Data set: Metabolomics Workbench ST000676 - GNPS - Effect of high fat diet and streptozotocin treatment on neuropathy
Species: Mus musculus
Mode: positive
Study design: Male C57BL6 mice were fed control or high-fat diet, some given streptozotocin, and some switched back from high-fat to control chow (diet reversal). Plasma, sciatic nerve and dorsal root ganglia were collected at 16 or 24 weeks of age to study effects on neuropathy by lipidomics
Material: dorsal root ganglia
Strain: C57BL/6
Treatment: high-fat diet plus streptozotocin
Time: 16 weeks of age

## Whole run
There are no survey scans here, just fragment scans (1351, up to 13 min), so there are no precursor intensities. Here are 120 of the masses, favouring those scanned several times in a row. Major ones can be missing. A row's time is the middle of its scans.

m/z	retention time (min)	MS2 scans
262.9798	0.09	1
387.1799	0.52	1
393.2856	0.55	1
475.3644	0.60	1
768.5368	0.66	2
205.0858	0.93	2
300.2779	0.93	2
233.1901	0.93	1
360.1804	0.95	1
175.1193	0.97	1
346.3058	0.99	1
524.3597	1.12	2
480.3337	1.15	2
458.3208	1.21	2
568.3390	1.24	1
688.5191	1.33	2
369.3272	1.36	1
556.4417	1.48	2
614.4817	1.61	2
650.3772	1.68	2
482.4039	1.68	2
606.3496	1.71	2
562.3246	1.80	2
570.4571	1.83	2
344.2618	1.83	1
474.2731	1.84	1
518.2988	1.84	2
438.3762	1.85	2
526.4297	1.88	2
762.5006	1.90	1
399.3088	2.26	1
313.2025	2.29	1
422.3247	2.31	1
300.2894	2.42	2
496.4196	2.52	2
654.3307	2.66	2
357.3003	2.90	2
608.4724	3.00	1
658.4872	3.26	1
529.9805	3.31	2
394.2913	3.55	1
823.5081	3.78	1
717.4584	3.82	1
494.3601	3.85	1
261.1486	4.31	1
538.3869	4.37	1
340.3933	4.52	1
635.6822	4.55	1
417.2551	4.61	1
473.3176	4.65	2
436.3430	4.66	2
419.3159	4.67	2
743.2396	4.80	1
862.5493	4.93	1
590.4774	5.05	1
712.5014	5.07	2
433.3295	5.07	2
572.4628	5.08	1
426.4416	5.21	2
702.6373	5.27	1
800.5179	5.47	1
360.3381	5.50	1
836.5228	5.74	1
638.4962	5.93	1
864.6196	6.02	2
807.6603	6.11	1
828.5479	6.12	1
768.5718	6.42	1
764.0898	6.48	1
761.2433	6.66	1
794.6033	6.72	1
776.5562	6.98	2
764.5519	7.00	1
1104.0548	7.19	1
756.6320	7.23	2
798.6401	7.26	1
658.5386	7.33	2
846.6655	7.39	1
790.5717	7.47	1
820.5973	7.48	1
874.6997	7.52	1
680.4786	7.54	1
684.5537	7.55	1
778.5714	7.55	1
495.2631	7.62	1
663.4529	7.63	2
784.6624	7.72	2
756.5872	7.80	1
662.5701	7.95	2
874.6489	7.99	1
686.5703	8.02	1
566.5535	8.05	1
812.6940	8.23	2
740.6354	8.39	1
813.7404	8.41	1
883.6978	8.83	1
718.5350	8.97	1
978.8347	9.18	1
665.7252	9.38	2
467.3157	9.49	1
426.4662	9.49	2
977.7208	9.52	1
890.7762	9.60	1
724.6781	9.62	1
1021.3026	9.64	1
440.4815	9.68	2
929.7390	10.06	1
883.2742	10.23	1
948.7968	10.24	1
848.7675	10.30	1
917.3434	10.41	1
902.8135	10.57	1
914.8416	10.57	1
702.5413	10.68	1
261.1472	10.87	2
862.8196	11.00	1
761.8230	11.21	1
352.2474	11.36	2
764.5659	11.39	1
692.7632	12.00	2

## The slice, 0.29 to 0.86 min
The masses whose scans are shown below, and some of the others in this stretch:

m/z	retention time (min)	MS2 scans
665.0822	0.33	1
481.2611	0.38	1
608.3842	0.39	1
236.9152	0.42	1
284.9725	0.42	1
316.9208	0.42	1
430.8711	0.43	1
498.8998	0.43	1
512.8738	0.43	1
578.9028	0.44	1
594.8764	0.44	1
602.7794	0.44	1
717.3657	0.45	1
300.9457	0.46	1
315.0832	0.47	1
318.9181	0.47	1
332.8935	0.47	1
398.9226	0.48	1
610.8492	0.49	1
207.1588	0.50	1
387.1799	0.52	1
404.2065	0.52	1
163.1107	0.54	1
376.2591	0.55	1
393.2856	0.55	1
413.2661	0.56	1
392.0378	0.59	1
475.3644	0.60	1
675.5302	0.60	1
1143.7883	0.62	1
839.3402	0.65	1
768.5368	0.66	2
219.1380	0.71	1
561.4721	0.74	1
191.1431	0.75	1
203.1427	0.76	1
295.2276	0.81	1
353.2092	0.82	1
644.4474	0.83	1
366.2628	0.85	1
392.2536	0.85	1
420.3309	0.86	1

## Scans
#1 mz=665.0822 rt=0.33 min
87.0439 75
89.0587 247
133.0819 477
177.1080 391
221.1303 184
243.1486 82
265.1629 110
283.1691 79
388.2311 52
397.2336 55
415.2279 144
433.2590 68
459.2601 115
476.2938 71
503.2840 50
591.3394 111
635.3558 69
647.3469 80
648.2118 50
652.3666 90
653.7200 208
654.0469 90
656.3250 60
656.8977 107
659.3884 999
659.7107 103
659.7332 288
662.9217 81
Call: By mass alone: 89.0587 C4H9O2+, 87.0439 C4H7O2+. Commonly read as 89.0587 (polyethylene glycol unit), though other structures fit.

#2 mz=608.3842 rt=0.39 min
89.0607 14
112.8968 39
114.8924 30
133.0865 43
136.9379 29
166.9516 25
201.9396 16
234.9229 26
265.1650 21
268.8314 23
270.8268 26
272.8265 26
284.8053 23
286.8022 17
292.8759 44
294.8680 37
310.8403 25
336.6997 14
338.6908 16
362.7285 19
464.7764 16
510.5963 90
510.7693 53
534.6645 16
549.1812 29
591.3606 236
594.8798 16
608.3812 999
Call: Losses from the precursor: NH3 to 591.3606. By mass alone: 89.0607 C4H9O2+.

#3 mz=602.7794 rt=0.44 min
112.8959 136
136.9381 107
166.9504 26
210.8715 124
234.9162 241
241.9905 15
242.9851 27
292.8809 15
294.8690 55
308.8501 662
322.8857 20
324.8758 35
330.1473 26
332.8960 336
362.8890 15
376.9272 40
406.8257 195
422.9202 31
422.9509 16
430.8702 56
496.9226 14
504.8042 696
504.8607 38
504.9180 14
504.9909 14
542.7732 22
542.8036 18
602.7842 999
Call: Likely inorganic or metal-containing ion.

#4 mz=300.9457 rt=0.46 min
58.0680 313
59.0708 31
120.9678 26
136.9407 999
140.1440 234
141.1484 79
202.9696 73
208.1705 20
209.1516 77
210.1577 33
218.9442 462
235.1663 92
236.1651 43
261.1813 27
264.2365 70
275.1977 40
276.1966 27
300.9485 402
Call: Probably not a sample metabolite as such: salt cluster ion, C4H9O8PNa2K+.

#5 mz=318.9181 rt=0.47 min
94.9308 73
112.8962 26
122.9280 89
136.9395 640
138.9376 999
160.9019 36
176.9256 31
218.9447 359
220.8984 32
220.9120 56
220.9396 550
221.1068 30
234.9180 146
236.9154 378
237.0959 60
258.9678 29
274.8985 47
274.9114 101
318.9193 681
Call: Likely inorganic or metal-containing ion.

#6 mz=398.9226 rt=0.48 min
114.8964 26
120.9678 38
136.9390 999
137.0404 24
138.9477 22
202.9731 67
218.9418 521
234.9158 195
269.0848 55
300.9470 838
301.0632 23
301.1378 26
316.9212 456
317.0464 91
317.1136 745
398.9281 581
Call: Likely inorganic or metal-containing ion.

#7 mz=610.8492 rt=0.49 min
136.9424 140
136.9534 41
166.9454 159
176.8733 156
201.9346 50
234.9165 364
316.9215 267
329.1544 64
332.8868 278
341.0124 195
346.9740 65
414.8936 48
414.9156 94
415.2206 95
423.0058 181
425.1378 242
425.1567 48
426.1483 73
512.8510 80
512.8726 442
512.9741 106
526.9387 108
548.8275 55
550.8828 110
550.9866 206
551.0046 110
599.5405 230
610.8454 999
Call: Likely inorganic or metal-containing ion. A better scan would help confirm this.

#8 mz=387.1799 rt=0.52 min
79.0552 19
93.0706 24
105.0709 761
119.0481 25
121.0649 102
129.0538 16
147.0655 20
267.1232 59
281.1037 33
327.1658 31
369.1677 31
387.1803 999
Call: Likely formula C22H26O6 ([M+H]+, ion C22H27O6+).
Peak assignments: m/z 105.0709 C8H9+; m/z 121.0649 C8H9O+; m/z 267.1232 C14H19O5+ loss of C8H8O; m/z 281.1037 C14H17O6+ loss of C8H10; m/z 369.1677 C22H25O5+ loss of H2O; m/z 387.1803 precursor
Ranked candidates for C22H26O6 [M+H]+: Cc1ccc(C2OC3COC(c4ccc(C)cc4)OC3C(C(O)CO)O2)cc1 51%; Cc1ccc(C2OCC(C3OC(c4ccc(C)cc4)OC3C(O)CO)O2)cc1 5%; Cc1ccc(C2OCC(C(O)C(O)C3COC(c4ccc(C)cc4)O3)O2)cc1 4%; none of these 40%

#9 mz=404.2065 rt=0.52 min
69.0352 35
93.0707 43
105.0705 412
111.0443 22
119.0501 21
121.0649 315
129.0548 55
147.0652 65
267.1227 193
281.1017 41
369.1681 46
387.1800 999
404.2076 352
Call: Comes out with scan 8, and the two masses fit one molecule, C22H26O6, as [M+H]+ there and [M+NH4]+ here. So this ion is probably C22H30NO6+.
Peak assignments: m/z 93.0707 C7H9+; m/z 105.0705 C8H9+; m/z 121.0649 C8H9O+; m/z 129.0548 C6H9O3+; m/z 147.0652 C6H11O4+; m/z 267.1227 C14H19O5+ loss of C8H11NO; m/z 281.1017 C14H17O6+ loss of C8H13N; m/z 369.1681 C22H25O5+ loss of H2O + NH3; m/z 387.1800 C22H27O6+ loss of NH3; m/z 404.2076 precursor
Ranked candidates for C22H26O6 [M+NH4]+: Cc1ccc(C2OC3COC(c4ccc(C)cc4)OC3C(C(O)CO)O2)cc1 47%; Cc1cccc(C2OC3COC(c4cccc(C)c4)OC3C(C(O)CO)O2)c1 6%; Cc1ccccc1C1OC2COC(c3ccccc3C)OC2C(C(O)CO)O1 5%; Cc1ccc(C2OCC(C3OC(c4ccc(C)cc4)OC3C(O)CO)O2)cc1 4%; none of these 38%

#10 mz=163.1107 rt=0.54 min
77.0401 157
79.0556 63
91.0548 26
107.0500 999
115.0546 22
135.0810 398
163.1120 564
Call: Ion formula C11H15O+; adduct and structure open.
Peak assignments: m/z 79.0556 C6H7+ loss of C5H8O; m/z 107.0500 C7H7O+ loss of C4H8; m/z 135.0810 C9H11O+ loss of C2H4; m/z 163.1120 precursor

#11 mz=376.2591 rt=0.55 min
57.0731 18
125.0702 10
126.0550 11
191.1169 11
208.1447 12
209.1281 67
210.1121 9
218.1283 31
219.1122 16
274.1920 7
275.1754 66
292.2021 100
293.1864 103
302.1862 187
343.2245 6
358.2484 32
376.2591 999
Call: Ion formula C21H34N3O3+; adduct and structure open. Likely class: Benzene and substituted derivatives.
Peak assignments: m/z 125.0702 C6H9N2O+; m/z 126.0550 C6H8NO2+; m/z 191.1169 C11H15N2O+ loss of C10H19NO2; m/z 208.1447 C11H18N3O+ loss of C10H16O2; m/z 209.1281 C11H17N2O2+ loss of C10H17NO; m/z 210.1121 C11H16NO3+ loss of C10H18N2; m/z 218.1283 C12H16N3O+ loss of C9H18O2; m/z 219.1122 C12H15N2O2+ loss of C9H19NO; m/z 275.1754 C16H23N2O2+ loss of C5H11NO; m/z 292.2021 C16H26N3O2+ loss of C5H8O; m/z 293.1864 C16H25N2O3+ loss of C5H9N; m/z 302.1862 C17H24N3O2+ loss of C4H10O; m/z 358.2484 C21H32N3O2+ loss of H2O; m/z 376.2591 precursor

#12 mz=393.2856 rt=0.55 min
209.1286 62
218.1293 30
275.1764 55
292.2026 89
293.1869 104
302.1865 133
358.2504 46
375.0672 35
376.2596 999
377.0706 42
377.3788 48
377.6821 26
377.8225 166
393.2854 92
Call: Ion formula C21H37N4O3+; adduct and structure open.
Peak assignments: m/z 209.1286 C11H17N2O2+ loss of C10H20N2O; m/z 275.1764 C16H23N2O2+ loss of C5H14N2O; m/z 292.2026 C16H26N3O2+ loss of C5H11NO; m/z 293.1869 C16H25N2O3+ loss of C5H12N2; m/z 358.2504 C21H32N3O2+ loss of H2O + NH3; m/z 376.2596 C21H34N3O3+ loss of NH3; m/z 393.2854 precursor

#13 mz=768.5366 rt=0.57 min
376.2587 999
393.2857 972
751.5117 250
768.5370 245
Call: Tentatively CC(C)(C)C(=O)Nc1cc(NC(=O)C(C)(C)C)cc(NC(=O)C(C)(C)C)c1 (C21H33N3O3, [2M+NH4]+). Likely class: Benzene and substituted derivatives. Another ion of the same compound would help confirm this.
Peak assignments: m/z 393.2857 C21H37N4O3+; m/z 751.5117 C42H67N6O6+ loss of NH3; m/z 768.5370 precursor

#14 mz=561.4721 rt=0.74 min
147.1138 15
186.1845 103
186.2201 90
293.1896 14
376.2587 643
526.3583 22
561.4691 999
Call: Candidate ion formulas, none certain: C33H61N4O3+, score 0.11.

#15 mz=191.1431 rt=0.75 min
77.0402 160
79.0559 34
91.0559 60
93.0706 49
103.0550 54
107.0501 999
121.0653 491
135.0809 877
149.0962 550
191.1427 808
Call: Ion formula C13H19O+; adduct and structure open.
Peak assignments: m/z 93.0706 C7H9+ loss of C6H10O; m/z 103.0550 C8H7+ loss of C5H12O; m/z 107.0501 C7H7O+ loss of C6H12; m/z 121.0653 C8H9O+ loss of C5H10; m/z 135.0809 C9H11O+ loss of C4H8; m/z 149.0962 C10H13O+ loss of C3H6; m/z 191.1427 precursor

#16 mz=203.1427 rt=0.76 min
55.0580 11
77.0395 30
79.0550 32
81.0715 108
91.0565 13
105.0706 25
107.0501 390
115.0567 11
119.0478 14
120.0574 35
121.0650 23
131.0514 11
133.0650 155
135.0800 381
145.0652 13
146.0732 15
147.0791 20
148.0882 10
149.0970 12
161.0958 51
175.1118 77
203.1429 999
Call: Ion formula C14H19O+; adduct and structure open.
Peak assignments: m/z 77.0395 C6H5+ loss of C8H14O; m/z 79.0550 C6H7+ loss of C8H12O; m/z 105.0706 C8H9+ loss of C6H10O; m/z 107.0501 C7H7O+ loss of C7H12; m/z 121.0650 C8H9O+ loss of C6H10; m/z 133.0650 C9H9O+ loss of C5H10; m/z 135.0800 C9H11O+ loss of C5H8; m/z 161.0958 C11H13O+ loss of C3H6; m/z 175.1118 C12H15O+ loss of C2H4; m/z 203.1429 precursor

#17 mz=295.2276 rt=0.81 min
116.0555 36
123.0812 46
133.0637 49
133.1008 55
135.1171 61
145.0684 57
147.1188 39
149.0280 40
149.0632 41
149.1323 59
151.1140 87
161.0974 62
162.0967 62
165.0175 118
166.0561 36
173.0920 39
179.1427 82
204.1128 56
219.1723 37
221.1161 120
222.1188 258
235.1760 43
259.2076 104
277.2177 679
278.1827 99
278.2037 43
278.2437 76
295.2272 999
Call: Tentative composition C18H31O3+.
Peak assignments: m/z 123.0812 C8H11O+ loss of C10H20O2; m/z 133.0637 C9H9O+; m/z 133.1008 C10H13+ loss of C8H18O3; m/z 135.1171 C10H15+ loss of C8H16O3; m/z 149.1323 C11H17+ loss of C7H14O3; m/z 161.0974 C11H13O+; m/z 179.1427 C12H19O+ loss of C6H12O2; m/z 259.2076 C18H27O+ loss of 2 H2O; m/z 277.2177 C18H29O2+ loss of H2O; m/z 295.2272 precursor

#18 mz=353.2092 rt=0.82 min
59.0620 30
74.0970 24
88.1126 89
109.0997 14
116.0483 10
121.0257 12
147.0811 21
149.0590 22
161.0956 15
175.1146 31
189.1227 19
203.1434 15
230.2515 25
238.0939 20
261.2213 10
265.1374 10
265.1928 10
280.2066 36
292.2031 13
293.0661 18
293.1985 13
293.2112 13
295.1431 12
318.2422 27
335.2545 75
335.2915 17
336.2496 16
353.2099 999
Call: By mass alone: 88.1126 C5H14N+, 74.0970 C4H12N+.

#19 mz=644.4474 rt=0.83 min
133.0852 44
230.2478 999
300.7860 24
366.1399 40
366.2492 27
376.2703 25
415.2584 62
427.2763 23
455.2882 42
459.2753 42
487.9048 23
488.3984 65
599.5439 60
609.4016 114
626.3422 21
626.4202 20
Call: Candidate ion formulas, none certain: C38H62NO7+, score 0.15.

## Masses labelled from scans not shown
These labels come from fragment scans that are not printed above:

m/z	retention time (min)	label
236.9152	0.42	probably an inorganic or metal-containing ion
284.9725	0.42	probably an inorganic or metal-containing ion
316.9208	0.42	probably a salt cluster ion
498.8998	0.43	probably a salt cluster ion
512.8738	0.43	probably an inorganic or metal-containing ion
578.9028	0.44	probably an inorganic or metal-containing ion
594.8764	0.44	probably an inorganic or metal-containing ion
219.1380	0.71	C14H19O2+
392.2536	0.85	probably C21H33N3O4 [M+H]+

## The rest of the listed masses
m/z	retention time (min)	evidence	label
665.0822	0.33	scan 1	no label
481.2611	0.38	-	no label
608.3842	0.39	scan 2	no label
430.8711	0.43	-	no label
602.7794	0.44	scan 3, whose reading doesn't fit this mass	no label
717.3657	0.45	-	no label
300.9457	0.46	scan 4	probably a salt cluster ion
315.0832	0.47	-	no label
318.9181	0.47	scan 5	probably an inorganic or metal-containing ion
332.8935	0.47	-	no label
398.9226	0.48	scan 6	probably an inorganic or metal-containing ion
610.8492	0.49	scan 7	probably an inorganic or metal-containing ion
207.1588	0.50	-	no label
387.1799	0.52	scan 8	probably C22H26O6 [M+H]+
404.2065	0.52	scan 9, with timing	probably [M+NH4]+ of the molecule that gives 387.1799 (C22H26O6)
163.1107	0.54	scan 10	C11H15O+
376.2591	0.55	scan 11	C21H34N3O3+
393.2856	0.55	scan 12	C21H37N4O3+
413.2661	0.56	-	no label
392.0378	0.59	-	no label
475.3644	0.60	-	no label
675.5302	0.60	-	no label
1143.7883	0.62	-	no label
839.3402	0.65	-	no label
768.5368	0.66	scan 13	tentatively CC(C)(C)C(=O)Nc1cc(NC(=O)C(C)(C)C)cc(NC(=O)C(C)(C)C)c1, C21H33N3O3 [2M+NH4]+, usually a lab contaminant
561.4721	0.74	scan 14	no label
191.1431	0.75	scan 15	C13H19O+
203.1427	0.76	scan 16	C14H19O+
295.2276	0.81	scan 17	tentatively C18H31O3+
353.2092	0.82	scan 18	no label
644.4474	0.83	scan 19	no label
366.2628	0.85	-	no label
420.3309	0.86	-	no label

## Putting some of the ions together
- At 0.52 min, 2 masses probably come from one molecule, C22H26O6: 387.1799 [M+H]+ and 404.2065 [M+NH4]+.